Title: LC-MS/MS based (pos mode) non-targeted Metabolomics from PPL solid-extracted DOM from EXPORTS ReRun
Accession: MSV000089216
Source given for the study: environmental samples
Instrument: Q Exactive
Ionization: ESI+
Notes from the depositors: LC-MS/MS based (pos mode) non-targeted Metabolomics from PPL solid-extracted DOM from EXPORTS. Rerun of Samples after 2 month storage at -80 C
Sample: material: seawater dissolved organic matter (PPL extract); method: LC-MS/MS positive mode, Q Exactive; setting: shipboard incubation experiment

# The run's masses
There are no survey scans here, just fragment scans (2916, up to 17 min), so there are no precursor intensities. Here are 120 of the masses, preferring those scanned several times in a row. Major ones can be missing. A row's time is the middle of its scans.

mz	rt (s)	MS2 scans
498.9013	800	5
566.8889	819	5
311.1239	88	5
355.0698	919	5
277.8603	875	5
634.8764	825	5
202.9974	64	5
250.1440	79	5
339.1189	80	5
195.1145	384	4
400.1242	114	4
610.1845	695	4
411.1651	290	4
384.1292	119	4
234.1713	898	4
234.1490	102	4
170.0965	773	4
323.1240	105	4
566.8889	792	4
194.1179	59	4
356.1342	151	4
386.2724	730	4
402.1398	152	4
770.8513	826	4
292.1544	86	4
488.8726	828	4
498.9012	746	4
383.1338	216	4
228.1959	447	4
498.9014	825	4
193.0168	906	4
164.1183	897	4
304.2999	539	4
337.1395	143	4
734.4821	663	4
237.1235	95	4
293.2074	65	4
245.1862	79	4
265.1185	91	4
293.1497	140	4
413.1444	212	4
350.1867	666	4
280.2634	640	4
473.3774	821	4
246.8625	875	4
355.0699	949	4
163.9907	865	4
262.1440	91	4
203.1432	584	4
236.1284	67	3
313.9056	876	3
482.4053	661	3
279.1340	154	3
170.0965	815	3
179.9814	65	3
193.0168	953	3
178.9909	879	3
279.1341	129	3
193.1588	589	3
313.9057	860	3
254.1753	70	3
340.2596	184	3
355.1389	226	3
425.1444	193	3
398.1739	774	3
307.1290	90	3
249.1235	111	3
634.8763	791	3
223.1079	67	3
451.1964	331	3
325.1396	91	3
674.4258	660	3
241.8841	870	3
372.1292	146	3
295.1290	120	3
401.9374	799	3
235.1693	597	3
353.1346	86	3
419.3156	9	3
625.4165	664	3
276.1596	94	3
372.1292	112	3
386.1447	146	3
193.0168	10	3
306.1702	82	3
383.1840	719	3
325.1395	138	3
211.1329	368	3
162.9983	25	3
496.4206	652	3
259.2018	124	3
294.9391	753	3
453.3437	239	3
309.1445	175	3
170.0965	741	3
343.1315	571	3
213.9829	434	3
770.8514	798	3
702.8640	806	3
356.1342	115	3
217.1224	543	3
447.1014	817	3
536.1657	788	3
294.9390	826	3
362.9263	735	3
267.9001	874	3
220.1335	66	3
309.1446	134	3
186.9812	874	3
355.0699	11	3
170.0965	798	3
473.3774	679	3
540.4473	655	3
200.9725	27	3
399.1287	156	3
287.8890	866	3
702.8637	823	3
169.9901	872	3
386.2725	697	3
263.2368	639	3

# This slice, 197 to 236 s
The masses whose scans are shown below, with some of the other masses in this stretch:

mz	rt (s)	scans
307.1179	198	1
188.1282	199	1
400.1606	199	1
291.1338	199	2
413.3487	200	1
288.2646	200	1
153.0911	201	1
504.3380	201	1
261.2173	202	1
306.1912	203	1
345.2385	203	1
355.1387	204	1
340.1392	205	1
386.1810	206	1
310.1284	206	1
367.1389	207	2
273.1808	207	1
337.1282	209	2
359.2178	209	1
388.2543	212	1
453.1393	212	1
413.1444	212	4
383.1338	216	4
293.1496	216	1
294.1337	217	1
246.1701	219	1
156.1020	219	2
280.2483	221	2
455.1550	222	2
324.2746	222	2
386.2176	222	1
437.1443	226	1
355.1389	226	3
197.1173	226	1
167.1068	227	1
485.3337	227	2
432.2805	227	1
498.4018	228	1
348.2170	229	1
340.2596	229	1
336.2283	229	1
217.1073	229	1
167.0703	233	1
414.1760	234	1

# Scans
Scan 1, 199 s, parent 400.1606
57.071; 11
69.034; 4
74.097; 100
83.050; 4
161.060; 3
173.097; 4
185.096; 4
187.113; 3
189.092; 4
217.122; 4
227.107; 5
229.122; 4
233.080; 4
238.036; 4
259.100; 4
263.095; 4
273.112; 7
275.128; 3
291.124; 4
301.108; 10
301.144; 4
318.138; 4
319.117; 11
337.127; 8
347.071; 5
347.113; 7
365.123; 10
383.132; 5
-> Ion formula probably C18H26NO9+. (p = 0.73).
Annotated peaks:
- 57.071 = C4H9+
- 74.097 = C4H12N+
- 185.096 = C13H13O+
- 189.092 = C12H13O2+
- 227.107 = C15H15O2+
- 273.112 = C16H17O4+
- 291.124 = C16H19O5+
- 301.108 = C17H17O5+
- 347.113 = C18H19O7+ (2 H2O + NH3 lost)

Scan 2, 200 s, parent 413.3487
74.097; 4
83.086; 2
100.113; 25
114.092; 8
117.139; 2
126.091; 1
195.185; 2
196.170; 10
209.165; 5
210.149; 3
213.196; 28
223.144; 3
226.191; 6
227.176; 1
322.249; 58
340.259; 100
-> Ion formula probably C22H45N4O3+.

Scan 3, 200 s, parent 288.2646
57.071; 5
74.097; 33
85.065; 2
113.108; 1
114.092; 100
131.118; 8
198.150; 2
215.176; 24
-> Formula candidates: C15H34N3O2+ 0.78. Top candidate: [M+H]+ of C15H33N3O2. Under C15H34N3O2+: assigned ions: 215.176 C11H23N2O2+, 131.118 C6H15N2O+, 114.092 C6H12NO+, 74.097 C4H12N+, 57.071 C4H9+.

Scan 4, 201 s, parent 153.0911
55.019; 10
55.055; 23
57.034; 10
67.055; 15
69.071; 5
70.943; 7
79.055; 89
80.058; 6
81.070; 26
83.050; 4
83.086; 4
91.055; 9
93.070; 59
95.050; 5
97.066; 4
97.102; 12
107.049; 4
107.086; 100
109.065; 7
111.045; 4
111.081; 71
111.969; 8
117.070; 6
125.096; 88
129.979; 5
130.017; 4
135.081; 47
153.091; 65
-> The ion is C9H13O2+. (p = 1.00).
Annotated peaks:
- 55.019 = C3H3O+ (C6H10O lost)
- 55.055 = C4H7+ (C5H6O2 lost)
- 57.034 = C3H5O+ (C6H8O lost)
- 67.055 = C5H7+ (C4H6O2 lost)
- 69.071 = C5H9+ (C4H4O2 lost)
- 79.055 = C6H7+ (C3H6O2 lost)
- 81.070 = C6H9+ (C3H4O2 lost)
- 83.050 = C5H7O+ (C4H6O lost)
- 83.086 = C6H11+ (C3H2O2 lost)
- 91.055 = C7H7+ (C2H6O2 lost)
- 93.070 = C7H9+ (C2H4O2 lost)
- 95.050 = C6H7O+ (C3H6O lost)
- 97.102 = C7H13+ (C2O2 lost)
- 107.086 = C8H11+ (CH2O2 lost)
- 109.065 = C7H9O+ (C2H4O lost)
- 111.081 = C7H11O+ (C2H2O lost)
- 117.070 = C9H9+ (2 H2O lost)
- 125.096 = C8H13O+ (CO lost)
- 135.081 = C9H11O+ (H2O lost)
- 153.091 = C9H13O2+ (precursor)

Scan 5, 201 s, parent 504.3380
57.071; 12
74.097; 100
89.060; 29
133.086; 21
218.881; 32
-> The ion is C22H50NO11+. (p = 0.97). Class: Organooxygen compounds. This scan alone may not settle the call.
Annotated peaks:
- 57.071 = C4H9+
- 89.060 = C4H9O2+
- 133.086 = C6H13O3+

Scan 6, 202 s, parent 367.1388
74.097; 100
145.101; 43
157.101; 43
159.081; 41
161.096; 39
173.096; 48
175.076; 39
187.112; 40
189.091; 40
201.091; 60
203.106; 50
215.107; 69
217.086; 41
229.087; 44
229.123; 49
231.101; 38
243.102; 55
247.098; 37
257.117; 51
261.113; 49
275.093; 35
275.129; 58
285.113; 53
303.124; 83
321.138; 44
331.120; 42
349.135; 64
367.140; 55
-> C18H23O8+; most likely C18H22O8 as [M+H]+. No structure assigned. (p = 0.93).
Annotated peaks:
- 145.101 = C11H13+
- 157.101 = C12H13+
- 159.081 = C11H11O+
- 161.096 = C11H13O+
- 173.096 = C12H13O+
- 175.076 = C11H11O2+
- 187.112 = C13H15O+
- 189.091 = C12H13O2+
- 201.091 = C13H13O2+
- 215.107 = C14H15O2+
- 217.086 = C13H13O3+
- 229.087 = C14H13O3+
- 229.123 = C15H17O2+
- 231.101 = C14H15O3+
- 243.102 = C15H15O3+
- 247.098 = C14H15O4+
- 257.117 = C16H17O3+
- 261.113 = C15H17O4+
- 275.093 = C15H15O5+ (C3H8O3 lost)
- 275.129 = C16H19O4+ (C2H4O4 lost)
- 285.113 = C17H17O4+
- 303.124 = C17H19O5+ (CH2O2 + H2O lost)
- 331.120 = C18H19O6+ (2 H2O lost)
- 367.140 = C18H23O8+ (precursor)

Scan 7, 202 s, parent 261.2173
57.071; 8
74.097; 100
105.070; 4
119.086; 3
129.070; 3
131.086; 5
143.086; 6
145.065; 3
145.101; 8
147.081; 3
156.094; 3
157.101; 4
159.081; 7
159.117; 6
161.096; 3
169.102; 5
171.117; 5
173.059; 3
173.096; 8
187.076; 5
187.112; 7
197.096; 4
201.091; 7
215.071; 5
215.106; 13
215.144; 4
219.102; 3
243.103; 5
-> Formula candidates: C13H29N2O3+ 0.14. Low-mass fragments fit 74.097 C4H12N+.

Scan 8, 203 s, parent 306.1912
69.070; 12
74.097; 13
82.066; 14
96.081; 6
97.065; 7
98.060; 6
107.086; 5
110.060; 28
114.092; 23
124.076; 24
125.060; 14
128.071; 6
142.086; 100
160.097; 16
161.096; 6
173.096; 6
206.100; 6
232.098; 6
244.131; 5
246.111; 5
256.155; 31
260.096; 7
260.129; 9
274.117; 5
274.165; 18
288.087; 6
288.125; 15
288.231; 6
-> C14H28NO6+; most likely C14H27NO6 as [M+H]+. No structure assigned. (p = 0.93).
Annotated peaks:
- 69.070 = C5H9+
- 74.097 = C4H12N+
- 82.066 = C5H8N+
- 96.081 = C6H10N+
- 97.065 = C6H9O+
- 98.060 = C5H8NO+
- 107.086 = C8H11+
- 110.060 = C6H8NO+
- 114.092 = C6H12NO+
- 124.076 = C7H10NO+
- 125.060 = C7H9O2+
- 128.071 = C6H10NO2+
- 142.086 = C7H12NO2+
- 160.097 = C7H14NO3+
- 161.096 = C11H13O+
- 256.155 = C13H22NO4+
- 274.165 = C13H24NO5+ (CH4O lost)

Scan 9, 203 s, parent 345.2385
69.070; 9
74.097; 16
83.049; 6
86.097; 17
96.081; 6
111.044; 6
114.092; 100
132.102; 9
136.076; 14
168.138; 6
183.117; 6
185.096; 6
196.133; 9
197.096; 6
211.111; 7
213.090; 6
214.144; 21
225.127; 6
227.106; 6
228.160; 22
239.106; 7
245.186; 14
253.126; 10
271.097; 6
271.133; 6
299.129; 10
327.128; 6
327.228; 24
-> C17H33N2O5+; most likely C17H32N2O5 as [M+H]+. No structure assigned. (p = 0.92).
Annotated peaks:
- 69.070 = C5H9+
- 74.097 = C4H12N+
- 83.049 = C5H7O+
- 86.097 = C5H12N+
- 96.081 = C6H10N+
- 111.044 = C6H7O2+
- 114.092 = C6H12NO+
- 132.102 = C6H14NO2+
- 136.076 = C8H10NO+
- 168.138 = C10H18NO+
- 183.117 = C14H15+
- 196.133 = C11H18NO2+
- 214.144 = C11H20NO3+
- 228.160 = C12H22NO3+
- 327.228 = C17H31N2O4+ (H2O lost)

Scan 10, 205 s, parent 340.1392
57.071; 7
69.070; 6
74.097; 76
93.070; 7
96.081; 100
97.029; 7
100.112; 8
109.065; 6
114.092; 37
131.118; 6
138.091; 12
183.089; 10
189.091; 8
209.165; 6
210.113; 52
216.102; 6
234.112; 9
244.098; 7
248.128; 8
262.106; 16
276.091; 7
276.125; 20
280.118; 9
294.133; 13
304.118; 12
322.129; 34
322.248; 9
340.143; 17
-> C16H22NO7+; most likely C16H21NO7 as [M+H]+. No structure assigned. (p = 0.84).
Annotated peaks:
- 57.071 = C4H9+
- 69.070 = C5H9+
- 74.097 = C4H12N+
- 93.070 = C7H9+
- 96.081 = C6H10N+
- 97.029 = C5H5O2+
- 100.112 = C6H14N+
- 109.065 = C7H9O+
- 114.092 = C6H12NO+
- 138.091 = C8H12NO+
- 183.089 = C9H13NO3+•
- 189.091 = C12H13O2+
- 210.113 = C11H16NO3+
- 216.102 = C13H14NO2+
- 234.112 = C13H16NO3+
- 244.098 = C14H14NO3+
- 248.128 = C14H18NO3+ (C2H4O4 lost)
- 276.125 = C15H18NO4+ (CH2O2 + H2O lost)
- 322.129 = C16H20NO6+ (H2O lost)
- 340.143 = C16H22NO7+ (precursor)

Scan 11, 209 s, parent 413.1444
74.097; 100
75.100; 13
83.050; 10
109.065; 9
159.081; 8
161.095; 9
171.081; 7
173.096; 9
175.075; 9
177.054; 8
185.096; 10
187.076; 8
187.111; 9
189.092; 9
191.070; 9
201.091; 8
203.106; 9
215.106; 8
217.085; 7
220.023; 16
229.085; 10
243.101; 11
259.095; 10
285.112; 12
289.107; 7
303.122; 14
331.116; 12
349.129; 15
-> C19H25O10+; most likely C19H24O10 as [M+H]+. No structure assigned. Some main peaks are unassigned, so the spectrum may be mixed.

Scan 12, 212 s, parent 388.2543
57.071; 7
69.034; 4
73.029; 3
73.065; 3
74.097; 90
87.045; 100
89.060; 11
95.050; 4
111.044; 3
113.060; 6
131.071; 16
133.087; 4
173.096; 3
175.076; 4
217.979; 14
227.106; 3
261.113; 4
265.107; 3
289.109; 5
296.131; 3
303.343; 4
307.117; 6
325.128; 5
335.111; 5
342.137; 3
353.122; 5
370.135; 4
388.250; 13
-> Ion formula probably C16H38NO9+. (p = 0.80).
Annotated peaks:
- 57.071 = C4H9+
- 69.034 = C4H5O+
- 87.045 = C4H7O2+
- 89.060 = C4H9O2+
- 113.060 = C6H9O2+
- 131.071 = C6H11O3+

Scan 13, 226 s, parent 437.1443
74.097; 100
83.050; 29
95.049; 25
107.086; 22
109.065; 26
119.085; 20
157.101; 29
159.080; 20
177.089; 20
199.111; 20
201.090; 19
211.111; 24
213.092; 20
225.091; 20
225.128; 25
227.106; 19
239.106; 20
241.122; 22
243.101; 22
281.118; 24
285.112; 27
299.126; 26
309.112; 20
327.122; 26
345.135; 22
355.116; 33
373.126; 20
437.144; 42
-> Ion formula probably C21H25O10+.

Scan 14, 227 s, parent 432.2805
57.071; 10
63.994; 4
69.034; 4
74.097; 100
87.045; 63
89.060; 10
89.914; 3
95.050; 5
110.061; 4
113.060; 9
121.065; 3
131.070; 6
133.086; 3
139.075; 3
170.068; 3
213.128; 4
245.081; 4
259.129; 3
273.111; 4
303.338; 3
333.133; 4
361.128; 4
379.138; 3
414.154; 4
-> Ion formula probably C18H42NO10+. (p = 0.78).
Annotated peaks:
- 57.071 = C4H9+
- 87.045 = C4H7O2+
- 89.060 = C4H9O2+
- 95.050 = C6H7O+
- 113.060 = C6H9O2+
- 131.070 = C6H11O3+

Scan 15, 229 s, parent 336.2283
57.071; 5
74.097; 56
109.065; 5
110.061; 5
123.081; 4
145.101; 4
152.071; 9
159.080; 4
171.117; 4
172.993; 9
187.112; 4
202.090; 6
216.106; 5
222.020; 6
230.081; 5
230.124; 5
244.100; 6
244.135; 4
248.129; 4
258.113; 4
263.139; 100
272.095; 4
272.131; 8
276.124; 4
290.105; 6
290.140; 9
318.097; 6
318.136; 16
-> Ion formula probably C18H30N3O3+. Another ion of the same compound would help confirm this. (p = 0.87).
Annotated peaks:
- 57.071 = C4H9+
- 74.097 = C4H12N+
- 109.065 = C7H9O+
- 110.061 = C6H8NO+
- 145.101 = C11H13+
- 152.071 = C8H10NO2+
- 159.080 = C11H11O+
- 248.129 = C14H18NO3+ (C4H12N2 lost)
- 263.139 = C14H19N2O3+ (C4H11N lost)

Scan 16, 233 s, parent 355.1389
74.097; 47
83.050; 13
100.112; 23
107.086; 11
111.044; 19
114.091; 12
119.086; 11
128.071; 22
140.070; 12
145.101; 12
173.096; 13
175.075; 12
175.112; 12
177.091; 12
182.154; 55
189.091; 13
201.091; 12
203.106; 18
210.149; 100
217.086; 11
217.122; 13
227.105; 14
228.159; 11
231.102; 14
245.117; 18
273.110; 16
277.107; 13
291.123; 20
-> The ion is C17H23O8+. This scan alone may not settle the call.

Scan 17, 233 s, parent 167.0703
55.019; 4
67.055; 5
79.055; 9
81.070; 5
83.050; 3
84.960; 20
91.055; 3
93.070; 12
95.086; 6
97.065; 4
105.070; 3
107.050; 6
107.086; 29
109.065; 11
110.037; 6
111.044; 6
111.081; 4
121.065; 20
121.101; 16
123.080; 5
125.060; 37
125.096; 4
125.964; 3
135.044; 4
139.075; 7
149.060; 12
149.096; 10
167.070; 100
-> The ion is C9H11O3+. (p = 1.00).
Annotated peaks:
- 55.019 = C3H3O+
- 67.055 = C5H7+
- 79.055 = C6H7+ (C3H4O3 lost)
- 81.070 = C6H9+ (C3H2O3 lost)
- 83.050 = C5H7O+ (C4H4O2 lost)
- 91.055 = C7H7+ (C2H4O3 lost)
- 93.070 = C7H9+ (C2H2O3 lost)
- 95.086 = C7H11+ (C2O3 lost)
- 97.065 = C6H9O+ (C3H2O2 lost)
- 105.070 = C8H9+ (CH2O3 lost)
- 107.050 = C7H7O+ (C2H4O2 lost)
- 109.065 = C7H9O+ (C2H2O2 lost)
- 110.037 = C6H6O2+•
- 111.044 = C6H7O2+ (C3H4O lost)
- 111.081 = C7H11O+ (C2O2 lost)
- 121.065 = C8H9O+ (CH2O2 lost)
- 123.080 = C8H11O+ (CO2 lost)
- 125.060 = C7H9O2+ (C2H2O lost)
- 135.044 = C8H7O2+ (CH4O lost)
- 139.075 = C8H11O2+ (CO lost)
- 149.060 = C9H9O2+ (H2O lost)
- 167.070 = C9H11O3+ (precursor)

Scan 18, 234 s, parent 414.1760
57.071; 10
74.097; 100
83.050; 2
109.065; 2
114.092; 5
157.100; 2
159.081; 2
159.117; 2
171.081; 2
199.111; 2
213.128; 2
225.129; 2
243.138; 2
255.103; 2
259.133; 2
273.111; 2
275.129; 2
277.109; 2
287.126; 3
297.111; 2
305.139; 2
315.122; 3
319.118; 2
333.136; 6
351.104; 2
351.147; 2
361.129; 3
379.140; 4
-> The ion is C19H28NO9+. (p = 0.92).
Annotated peaks:
- 57.071 = C4H9+

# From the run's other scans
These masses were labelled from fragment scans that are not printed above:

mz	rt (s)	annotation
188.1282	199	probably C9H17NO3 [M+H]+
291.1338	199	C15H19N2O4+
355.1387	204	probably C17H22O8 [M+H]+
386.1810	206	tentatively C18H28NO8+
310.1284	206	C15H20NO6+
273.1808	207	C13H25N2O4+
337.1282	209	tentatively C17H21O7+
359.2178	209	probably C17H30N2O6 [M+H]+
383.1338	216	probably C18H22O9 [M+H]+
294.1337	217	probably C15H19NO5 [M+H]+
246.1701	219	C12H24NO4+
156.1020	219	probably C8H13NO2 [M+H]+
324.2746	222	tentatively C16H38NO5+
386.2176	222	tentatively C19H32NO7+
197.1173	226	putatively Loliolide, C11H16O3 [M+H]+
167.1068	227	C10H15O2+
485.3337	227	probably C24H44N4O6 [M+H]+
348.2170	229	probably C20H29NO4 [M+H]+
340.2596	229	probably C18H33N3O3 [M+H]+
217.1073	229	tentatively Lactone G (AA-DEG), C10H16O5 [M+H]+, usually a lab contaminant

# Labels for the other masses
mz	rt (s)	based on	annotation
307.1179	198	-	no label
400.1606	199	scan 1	tentatively C18H26NO9+
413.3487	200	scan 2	tentatively C22H45N4O3+
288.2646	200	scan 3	no label
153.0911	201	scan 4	C9H13O2+
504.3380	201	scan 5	probably C22H50NO11+, in a PEG-type series, so probably a contaminant
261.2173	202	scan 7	no label
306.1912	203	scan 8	probably C14H27NO6 [M+H]+
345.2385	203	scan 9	probably C17H32N2O5 [M+H]+
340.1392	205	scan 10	probably C16H21NO7 [M+H]+
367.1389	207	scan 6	probably C18H22O8 [M+H]+
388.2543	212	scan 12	tentatively C16H38NO9+
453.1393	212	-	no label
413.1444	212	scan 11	probably C19H24O10 [M+H]+ (the spectrum may be mixed)
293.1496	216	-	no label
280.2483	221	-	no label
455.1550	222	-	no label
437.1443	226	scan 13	tentatively C21H25O10+
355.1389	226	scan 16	probably C17H23O8+
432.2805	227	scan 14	tentatively C18H42NO10+
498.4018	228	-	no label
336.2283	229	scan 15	tentatively C18H30N3O3+
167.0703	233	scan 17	C9H11O3+
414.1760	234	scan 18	C19H28NO9+